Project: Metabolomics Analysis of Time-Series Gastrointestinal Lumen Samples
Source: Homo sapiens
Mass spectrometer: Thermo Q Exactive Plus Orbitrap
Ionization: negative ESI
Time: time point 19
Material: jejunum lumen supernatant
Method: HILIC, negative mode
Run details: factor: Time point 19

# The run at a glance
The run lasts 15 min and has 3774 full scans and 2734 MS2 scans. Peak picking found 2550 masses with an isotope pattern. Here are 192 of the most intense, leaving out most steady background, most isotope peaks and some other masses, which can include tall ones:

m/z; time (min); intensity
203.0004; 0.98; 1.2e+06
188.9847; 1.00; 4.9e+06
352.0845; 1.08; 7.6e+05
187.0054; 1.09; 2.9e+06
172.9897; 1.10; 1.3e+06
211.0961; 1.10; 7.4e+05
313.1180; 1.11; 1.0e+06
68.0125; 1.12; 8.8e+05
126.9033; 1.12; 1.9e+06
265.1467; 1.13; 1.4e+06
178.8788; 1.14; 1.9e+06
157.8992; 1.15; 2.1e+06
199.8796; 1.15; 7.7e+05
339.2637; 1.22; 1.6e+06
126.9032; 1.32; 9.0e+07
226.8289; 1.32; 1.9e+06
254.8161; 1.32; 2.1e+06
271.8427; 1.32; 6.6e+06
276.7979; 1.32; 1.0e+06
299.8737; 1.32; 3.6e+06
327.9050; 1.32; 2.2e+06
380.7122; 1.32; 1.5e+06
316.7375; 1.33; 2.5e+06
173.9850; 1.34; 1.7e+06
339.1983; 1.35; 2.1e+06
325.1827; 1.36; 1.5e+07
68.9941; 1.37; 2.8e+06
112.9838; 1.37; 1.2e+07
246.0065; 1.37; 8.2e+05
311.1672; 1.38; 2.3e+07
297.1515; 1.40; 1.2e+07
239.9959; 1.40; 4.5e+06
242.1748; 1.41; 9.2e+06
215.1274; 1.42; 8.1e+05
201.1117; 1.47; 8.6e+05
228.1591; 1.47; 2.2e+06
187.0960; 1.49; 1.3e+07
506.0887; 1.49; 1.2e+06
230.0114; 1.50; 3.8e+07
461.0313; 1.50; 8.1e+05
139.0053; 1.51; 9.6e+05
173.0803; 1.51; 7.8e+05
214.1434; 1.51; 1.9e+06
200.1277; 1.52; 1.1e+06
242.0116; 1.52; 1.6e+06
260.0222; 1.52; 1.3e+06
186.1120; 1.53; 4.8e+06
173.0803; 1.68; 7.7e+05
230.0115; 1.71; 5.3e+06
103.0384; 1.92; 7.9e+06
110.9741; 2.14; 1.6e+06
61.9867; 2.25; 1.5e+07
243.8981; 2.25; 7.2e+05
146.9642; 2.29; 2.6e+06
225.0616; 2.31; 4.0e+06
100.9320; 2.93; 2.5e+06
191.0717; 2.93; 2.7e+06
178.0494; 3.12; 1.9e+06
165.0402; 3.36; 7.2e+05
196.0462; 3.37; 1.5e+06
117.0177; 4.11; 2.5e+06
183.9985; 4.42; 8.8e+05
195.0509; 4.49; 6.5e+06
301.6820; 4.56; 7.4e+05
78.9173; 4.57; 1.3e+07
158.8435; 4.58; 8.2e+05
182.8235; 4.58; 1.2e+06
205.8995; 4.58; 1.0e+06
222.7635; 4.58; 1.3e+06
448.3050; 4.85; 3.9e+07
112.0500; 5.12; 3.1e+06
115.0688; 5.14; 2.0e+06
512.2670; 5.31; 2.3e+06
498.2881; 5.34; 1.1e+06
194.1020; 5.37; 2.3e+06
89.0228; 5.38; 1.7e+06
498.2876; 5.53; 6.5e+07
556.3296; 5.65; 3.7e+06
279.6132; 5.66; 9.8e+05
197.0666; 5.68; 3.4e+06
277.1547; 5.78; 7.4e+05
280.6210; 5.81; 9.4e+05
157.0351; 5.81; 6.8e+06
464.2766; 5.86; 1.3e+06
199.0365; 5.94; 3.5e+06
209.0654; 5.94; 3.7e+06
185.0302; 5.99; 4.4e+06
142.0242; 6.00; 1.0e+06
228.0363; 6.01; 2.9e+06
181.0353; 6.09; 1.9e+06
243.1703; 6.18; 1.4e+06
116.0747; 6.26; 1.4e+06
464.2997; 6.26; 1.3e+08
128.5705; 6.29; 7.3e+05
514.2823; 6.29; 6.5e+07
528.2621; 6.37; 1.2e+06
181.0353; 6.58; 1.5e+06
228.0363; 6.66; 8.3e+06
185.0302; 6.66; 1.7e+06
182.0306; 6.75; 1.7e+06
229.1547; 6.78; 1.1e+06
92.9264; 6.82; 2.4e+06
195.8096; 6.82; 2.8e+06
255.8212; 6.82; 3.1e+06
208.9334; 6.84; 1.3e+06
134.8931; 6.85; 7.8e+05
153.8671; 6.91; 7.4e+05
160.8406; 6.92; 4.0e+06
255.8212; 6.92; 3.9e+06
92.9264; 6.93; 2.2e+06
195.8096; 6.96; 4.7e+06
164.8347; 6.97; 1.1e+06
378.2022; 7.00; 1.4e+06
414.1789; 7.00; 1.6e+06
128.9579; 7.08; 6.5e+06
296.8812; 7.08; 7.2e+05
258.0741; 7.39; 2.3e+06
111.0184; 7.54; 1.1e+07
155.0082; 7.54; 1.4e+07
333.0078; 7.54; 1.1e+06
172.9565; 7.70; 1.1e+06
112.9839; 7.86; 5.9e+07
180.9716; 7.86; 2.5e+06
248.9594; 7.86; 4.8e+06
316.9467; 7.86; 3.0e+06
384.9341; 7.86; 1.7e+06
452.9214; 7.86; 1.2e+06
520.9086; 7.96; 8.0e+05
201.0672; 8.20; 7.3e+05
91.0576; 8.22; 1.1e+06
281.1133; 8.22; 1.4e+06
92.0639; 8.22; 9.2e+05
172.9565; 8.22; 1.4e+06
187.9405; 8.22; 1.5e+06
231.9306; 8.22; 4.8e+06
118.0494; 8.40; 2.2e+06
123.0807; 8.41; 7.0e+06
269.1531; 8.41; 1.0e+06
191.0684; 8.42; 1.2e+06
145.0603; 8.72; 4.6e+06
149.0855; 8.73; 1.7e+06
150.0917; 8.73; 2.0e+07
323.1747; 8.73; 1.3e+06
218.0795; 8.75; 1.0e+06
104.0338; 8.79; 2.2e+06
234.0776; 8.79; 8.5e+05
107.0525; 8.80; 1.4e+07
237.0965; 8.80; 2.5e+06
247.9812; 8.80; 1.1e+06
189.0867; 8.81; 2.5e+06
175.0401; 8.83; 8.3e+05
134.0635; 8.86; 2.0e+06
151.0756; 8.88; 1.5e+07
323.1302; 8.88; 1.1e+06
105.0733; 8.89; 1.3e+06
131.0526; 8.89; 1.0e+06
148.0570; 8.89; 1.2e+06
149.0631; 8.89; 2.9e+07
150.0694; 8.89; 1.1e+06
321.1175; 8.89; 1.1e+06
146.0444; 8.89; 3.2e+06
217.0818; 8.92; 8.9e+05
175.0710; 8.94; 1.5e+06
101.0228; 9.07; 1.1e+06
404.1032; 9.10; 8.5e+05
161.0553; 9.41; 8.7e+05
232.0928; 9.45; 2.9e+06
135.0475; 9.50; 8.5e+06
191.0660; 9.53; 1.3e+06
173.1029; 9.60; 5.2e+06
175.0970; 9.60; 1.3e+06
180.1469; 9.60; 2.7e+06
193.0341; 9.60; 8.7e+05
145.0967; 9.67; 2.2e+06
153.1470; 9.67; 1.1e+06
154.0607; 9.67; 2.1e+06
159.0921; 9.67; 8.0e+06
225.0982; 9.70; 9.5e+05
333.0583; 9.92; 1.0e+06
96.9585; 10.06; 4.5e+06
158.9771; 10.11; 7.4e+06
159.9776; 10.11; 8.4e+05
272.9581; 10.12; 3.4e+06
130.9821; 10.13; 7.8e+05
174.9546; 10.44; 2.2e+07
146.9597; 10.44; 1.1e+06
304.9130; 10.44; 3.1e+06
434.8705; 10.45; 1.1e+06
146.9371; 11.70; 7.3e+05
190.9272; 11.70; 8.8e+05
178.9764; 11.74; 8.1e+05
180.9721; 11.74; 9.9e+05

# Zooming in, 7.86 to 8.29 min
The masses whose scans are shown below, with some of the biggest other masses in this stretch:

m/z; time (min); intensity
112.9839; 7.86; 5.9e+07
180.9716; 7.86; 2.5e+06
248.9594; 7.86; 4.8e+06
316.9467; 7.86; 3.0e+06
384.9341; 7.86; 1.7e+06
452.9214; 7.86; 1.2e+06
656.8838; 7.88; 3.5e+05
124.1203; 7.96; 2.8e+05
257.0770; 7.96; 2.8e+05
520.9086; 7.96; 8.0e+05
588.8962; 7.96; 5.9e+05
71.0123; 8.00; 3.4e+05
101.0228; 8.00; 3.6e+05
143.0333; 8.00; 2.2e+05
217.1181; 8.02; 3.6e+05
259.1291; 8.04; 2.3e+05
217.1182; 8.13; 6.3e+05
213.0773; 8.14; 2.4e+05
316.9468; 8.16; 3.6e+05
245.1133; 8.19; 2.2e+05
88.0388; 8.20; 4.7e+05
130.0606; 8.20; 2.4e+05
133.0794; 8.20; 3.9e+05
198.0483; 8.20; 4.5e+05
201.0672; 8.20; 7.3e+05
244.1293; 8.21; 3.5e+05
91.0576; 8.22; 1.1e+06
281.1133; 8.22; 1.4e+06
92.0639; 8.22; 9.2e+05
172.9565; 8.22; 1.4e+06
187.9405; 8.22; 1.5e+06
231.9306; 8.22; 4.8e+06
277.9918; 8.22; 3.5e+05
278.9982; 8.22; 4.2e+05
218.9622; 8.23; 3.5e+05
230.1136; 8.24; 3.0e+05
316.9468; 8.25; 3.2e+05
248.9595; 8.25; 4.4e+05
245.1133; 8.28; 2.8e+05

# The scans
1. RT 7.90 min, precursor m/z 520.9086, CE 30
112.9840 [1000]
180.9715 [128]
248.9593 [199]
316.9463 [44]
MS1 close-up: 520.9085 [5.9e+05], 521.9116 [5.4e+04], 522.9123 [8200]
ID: Reads as inorganic or metal-containing ion.

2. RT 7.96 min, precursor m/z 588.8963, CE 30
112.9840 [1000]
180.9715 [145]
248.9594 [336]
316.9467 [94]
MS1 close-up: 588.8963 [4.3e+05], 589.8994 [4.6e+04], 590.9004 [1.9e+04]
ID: Reads as inorganic or metal-containing ion.

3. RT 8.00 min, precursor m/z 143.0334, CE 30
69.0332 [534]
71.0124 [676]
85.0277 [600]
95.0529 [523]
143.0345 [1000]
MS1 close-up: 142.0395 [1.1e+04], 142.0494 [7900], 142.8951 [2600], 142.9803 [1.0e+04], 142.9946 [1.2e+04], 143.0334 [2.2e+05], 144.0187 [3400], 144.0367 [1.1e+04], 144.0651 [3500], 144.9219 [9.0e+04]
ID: Ion formula C6H7O4-; adduct and structure open.
Assigned peaks: 143.0345 precursor | 85.0277 C4H5O2- (loss of C2H2O2) | 71.0124 C3H3O2- (loss of C3H4O2) | 69.0332 C4H5O- (loss of C2H2O3)

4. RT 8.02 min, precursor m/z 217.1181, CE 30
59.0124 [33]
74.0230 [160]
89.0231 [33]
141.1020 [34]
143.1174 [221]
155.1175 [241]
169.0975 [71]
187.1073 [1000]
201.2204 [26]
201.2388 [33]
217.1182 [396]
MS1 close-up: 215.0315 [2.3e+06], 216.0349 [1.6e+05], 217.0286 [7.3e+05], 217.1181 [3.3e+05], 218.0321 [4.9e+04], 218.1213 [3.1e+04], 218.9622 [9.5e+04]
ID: Ion C9H17N2O4-, likely [M-H]- of C9H18N2O4; structure open.
Assigned peaks: 217.1182 precursor | 187.1073 C8H15N2O3- (loss of CH2O) | 169.0975 C8H13N2O2- (loss of CH4O2) | 155.1175 C8H15N2O- (loss of CH2O3) | 143.1174 C7H15N2O- (loss of C2H2O3) | 74.0230 C2H4NO2-
Structure candidates for C9H18N2O4 [M-H]-, most likely first: Leu-Ser, CC(C)CC(N)C(=O)NC(CO)C(=O)O 16% | isoleucylserine, CCC(C)C(N)C(=O)NC(CO)C(=O)O 11% | not listed 73%

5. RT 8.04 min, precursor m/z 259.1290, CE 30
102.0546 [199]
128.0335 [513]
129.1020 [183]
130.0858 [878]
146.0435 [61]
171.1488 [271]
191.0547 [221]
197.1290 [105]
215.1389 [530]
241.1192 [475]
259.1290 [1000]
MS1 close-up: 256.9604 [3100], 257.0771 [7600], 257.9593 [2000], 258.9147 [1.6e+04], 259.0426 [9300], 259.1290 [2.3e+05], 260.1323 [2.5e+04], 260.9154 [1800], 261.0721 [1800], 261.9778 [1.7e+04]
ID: Tentatively Leu-Glu, CC(C)CC(N)C(=O)NC(CCC(=O)O)C(=O)O or a related isomer (C11H20N2O5, [M-H]-). Likely class: Carboxylic acids and derivatives.
Assigned peaks: 259.1290 precursor | 241.1192 C11H17N2O4- (loss of H2O) | 215.1389 C10H19N2O3- (loss of CO2) | 197.1290 C10H17N2O2- (loss of CH2O3) | 171.1488 C9H19N2O- (loss of C2O4) | 146.0435 C5H8NO4- | 130.0858 C6H12NO2- | 129.1020 C6H13N2O- | 128.0335 C5H6NO3- | 102.0546 C4H8NO2-
Structure candidates for C11H20N2O5 [M-H]-, most likely first: Leu-Glu, CC(C)CC(N)C(=O)NC(CCC(=O)O)C(=O)O 10% | Isoleucylglutamate, CCC(C)C(N)C(=O)NC(CCC(=O)O)C(=O)O 7% | not listed 83%

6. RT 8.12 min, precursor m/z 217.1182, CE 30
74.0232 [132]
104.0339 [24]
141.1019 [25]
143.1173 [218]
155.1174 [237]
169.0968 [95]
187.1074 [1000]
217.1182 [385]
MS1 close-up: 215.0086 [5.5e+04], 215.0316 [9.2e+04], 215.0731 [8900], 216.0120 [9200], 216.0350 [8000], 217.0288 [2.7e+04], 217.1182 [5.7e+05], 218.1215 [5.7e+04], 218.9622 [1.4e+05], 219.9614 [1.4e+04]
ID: Ion C9H17N2O4-, likely [M-H]- of C9H18N2O4; structure open. Likely class: Carboxylic acids and derivatives.
Assigned peaks: 217.1182 precursor | 187.1074 C8H15N2O3- (loss of CH2O) | 169.0968 C8H13N2O2- (loss of CH4O2) | 155.1174 C8H15N2O- (loss of CH2O3) | 143.1173 C7H15N2O- (loss of C2H2O3) | 74.0232 C2H4NO2-
Structure candidates for C9H18N2O4 [M-H]-, most likely first: Leu-Ser, CC(C)CC(N)C(=O)NC(CO)C(=O)O 16% | isoleucylserine, CCC(C)C(N)C(=O)NC(CO)C(=O)O 11% | not listed 73%

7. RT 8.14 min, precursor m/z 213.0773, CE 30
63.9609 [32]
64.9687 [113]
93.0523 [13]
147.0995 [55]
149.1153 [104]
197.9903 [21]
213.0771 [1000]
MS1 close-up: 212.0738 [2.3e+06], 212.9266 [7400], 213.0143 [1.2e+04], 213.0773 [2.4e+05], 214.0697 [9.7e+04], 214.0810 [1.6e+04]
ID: Tentative formulas, best first: C7H17O5S- 0.44. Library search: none.

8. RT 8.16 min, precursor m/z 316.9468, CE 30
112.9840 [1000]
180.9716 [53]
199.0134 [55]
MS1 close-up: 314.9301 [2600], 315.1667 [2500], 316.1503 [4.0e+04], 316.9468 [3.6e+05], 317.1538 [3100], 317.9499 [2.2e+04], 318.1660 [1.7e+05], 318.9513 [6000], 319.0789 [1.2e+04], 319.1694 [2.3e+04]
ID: Likely salt cluster ion: C5H5O10Na4-.

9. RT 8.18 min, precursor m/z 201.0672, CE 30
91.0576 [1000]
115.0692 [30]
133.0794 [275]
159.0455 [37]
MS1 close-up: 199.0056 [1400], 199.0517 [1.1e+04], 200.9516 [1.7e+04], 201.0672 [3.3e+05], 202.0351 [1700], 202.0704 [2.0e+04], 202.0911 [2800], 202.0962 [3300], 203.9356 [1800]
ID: Tentative formulas, best first: C8H13N2O2S- 0.13. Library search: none.

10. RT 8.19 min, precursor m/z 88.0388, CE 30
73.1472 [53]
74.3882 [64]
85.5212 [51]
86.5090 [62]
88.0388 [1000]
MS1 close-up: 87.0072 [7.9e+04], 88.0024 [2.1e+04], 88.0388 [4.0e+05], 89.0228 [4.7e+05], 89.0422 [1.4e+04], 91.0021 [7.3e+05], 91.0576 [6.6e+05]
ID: Best ion formula, uncertain: C3H6NO2-. May be an in-source fragment.

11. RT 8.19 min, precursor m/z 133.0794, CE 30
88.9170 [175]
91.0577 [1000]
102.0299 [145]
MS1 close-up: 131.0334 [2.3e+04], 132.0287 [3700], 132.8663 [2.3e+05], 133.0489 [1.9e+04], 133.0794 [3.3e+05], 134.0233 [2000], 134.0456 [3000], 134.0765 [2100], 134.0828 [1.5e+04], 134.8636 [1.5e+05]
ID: Best ion formula, uncertain: C5H13N2S-.
Assigned peaks: 91.0577 C4H11S- (loss of CH2N2)
Structure candidates for C5H14N2S [M-H]-, most likely first: NCCCNCCS 10% | not listed 90%

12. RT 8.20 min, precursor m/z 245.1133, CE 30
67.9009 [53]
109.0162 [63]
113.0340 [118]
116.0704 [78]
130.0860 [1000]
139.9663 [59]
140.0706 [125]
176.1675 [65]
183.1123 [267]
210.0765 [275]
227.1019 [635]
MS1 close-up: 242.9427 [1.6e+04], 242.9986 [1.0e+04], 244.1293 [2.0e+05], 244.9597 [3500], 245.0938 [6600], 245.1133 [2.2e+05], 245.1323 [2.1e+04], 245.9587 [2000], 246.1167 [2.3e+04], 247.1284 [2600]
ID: Ion C10H17N2O5-, likely [M-H]- of C10H18N2O5; structure open. Likely class: Carboxylic acids and derivatives.
Assigned peaks: 227.1019 C10H15N2O4- (loss of H2O) | 210.0765 C10H12NO4- (loss of H2O + NH3) | 183.1123 C9H15N2O2- (loss of CH2O3) | 140.0706 C7H10NO2- | 130.0860 C6H12NO2- | 116.0704 C5H10NO2- | 113.0340 C4H5N2O2-
Structure candidates for C10H18N2O5 [M-H]-, most likely first: aspartylleucine, CC(C)CC(NC(=O)C(N)CC(=O)O)C(=O)O 16% | Asp-Ile, CCC(C)C(NC(=O)C(N)CC(=O)O)C(=O)O 14% | not listed 70%

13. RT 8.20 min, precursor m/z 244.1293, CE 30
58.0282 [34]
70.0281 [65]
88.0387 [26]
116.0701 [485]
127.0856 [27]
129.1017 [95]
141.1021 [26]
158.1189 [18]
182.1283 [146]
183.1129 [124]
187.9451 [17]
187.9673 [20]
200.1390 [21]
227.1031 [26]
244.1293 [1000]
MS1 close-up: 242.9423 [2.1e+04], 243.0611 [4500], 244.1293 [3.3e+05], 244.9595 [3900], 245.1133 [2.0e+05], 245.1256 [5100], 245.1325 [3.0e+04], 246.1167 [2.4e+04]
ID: Ion C10H18N3O4-, likely [M-H]- of C10H19N3O4; structure open. Likely class: Carboxylic acids and derivatives.
Assigned peaks: 244.1293 precursor | 227.1031 C10H15N2O4- (loss of NH3) | 200.1390 C9H18N3O2- (loss of CO2) | 183.1129 C9H15N2O2- (loss of CH3NO2) | 182.1283 C9H16N3O- (loss of CH2O3) | 141.1021 C7H13N2O- | 129.1017 C6H13N2O- | 127.0856 C6H11N2O- | 116.0701 C5H10NO2- | 88.0387 C3H6NO2- | 70.0281 C3H4NO- | 58.0282 C2H4NO-
Structure candidates for C10H19N3O4 [M-H]-, most likely first: Glutaminyl-Valine, CC(C)C(NC(=O)C(N)CCC(N)=O)C(=O)O 49% | not listed 51%

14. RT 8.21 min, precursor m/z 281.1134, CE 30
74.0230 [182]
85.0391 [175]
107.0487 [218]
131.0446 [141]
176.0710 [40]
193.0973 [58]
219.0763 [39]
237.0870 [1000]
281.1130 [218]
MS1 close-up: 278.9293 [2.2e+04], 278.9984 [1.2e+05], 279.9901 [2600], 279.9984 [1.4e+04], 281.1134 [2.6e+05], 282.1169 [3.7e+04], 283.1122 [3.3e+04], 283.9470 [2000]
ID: Likely tyrosylthreonine, CC(O)C(NC(=O)C(N)Cc1ccc(O)cc1)C(=O)O or a close isomer (C13H18N2O5, [M-H]-). Likely class: Carboxylic acids and derivatives.
Assigned peaks: 281.1130 precursor | 237.0870 C11H13N2O4- (loss of C2H4O) | 193.0973 C10H13N2O2- (loss of C3H4O3) | 176.0710 C10H10NO2- | 131.0446 C4H7N2O3- | 107.0487 C7H7O- | 85.0391 C3H5N2O- | 74.0230 C2H4NO2-

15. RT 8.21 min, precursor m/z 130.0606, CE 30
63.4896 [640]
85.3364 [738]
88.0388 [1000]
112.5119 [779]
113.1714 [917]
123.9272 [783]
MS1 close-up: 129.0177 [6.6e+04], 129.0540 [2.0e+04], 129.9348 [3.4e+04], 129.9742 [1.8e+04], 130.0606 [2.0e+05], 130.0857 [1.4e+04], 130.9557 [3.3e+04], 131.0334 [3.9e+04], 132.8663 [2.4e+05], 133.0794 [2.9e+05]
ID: Ion formula C4H8N3O2-; adduct and structure open. May be an in-source fragment. Some main peaks are unassigned, so the spectrum may be mixed.

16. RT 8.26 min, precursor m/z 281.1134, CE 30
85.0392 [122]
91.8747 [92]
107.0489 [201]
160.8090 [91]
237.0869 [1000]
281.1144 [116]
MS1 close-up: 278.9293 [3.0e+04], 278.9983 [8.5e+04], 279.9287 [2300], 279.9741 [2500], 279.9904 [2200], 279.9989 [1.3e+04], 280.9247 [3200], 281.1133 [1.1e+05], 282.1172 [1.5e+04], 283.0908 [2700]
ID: Likely tyrosylthreonine, CC(O)C(NC(=O)C(N)Cc1ccc(O)cc1)C(=O)O or a close isomer (C13H18N2O5, [M-H]-). Likely class: Carboxylic acids and derivatives. This scan alone may not settle the call.
Assigned peaks: 281.1144 precursor | 237.0869 C11H13N2O4- (loss of C2H4O) | 107.0489 C7H7O- | 85.0392 C3H5N2O-

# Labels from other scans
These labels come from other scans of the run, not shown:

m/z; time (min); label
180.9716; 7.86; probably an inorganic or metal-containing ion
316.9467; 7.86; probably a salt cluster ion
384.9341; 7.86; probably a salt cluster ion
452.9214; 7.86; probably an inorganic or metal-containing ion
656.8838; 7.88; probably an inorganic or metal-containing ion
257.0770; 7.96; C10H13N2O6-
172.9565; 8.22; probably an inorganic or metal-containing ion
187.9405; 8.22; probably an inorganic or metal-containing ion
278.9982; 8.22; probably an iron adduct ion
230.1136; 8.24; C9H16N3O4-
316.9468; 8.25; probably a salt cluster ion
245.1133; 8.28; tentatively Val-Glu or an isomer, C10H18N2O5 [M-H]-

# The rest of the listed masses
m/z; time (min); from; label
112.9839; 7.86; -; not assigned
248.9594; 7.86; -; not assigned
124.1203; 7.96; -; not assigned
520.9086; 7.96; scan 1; probably an inorganic or metal-containing ion
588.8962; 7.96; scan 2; probably an inorganic or metal-containing ion
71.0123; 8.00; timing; probably an in-source fragment of the molecule that gives 143.0333 (C6H7O4-)
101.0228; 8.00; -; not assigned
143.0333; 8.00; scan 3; C6H7O4-
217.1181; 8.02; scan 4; probably C9H18N2O4 [M-H]-
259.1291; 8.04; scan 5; tentatively Leu-Glu or an isomer, C11H20N2O5 [M-H]-
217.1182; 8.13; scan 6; probably C9H18N2O4 [M-H]-
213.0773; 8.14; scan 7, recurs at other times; not assigned (perhaps background, or a peak's tail)
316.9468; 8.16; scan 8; probably a salt cluster ion
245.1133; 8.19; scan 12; probably C10H18N2O5 [M-H]-
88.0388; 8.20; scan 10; tentatively C3H6NO2-
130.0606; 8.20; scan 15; probably C4H8N3O2- (the spectrum may be mixed)
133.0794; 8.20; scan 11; tentatively C5H13N2S-
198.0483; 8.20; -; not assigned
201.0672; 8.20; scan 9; not assigned
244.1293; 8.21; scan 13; probably C10H19N3O4 [M-H]-
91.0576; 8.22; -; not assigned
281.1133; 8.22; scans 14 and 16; likely tyrosylthreonine or an isomer, C13H18N2O5 [M-H]-
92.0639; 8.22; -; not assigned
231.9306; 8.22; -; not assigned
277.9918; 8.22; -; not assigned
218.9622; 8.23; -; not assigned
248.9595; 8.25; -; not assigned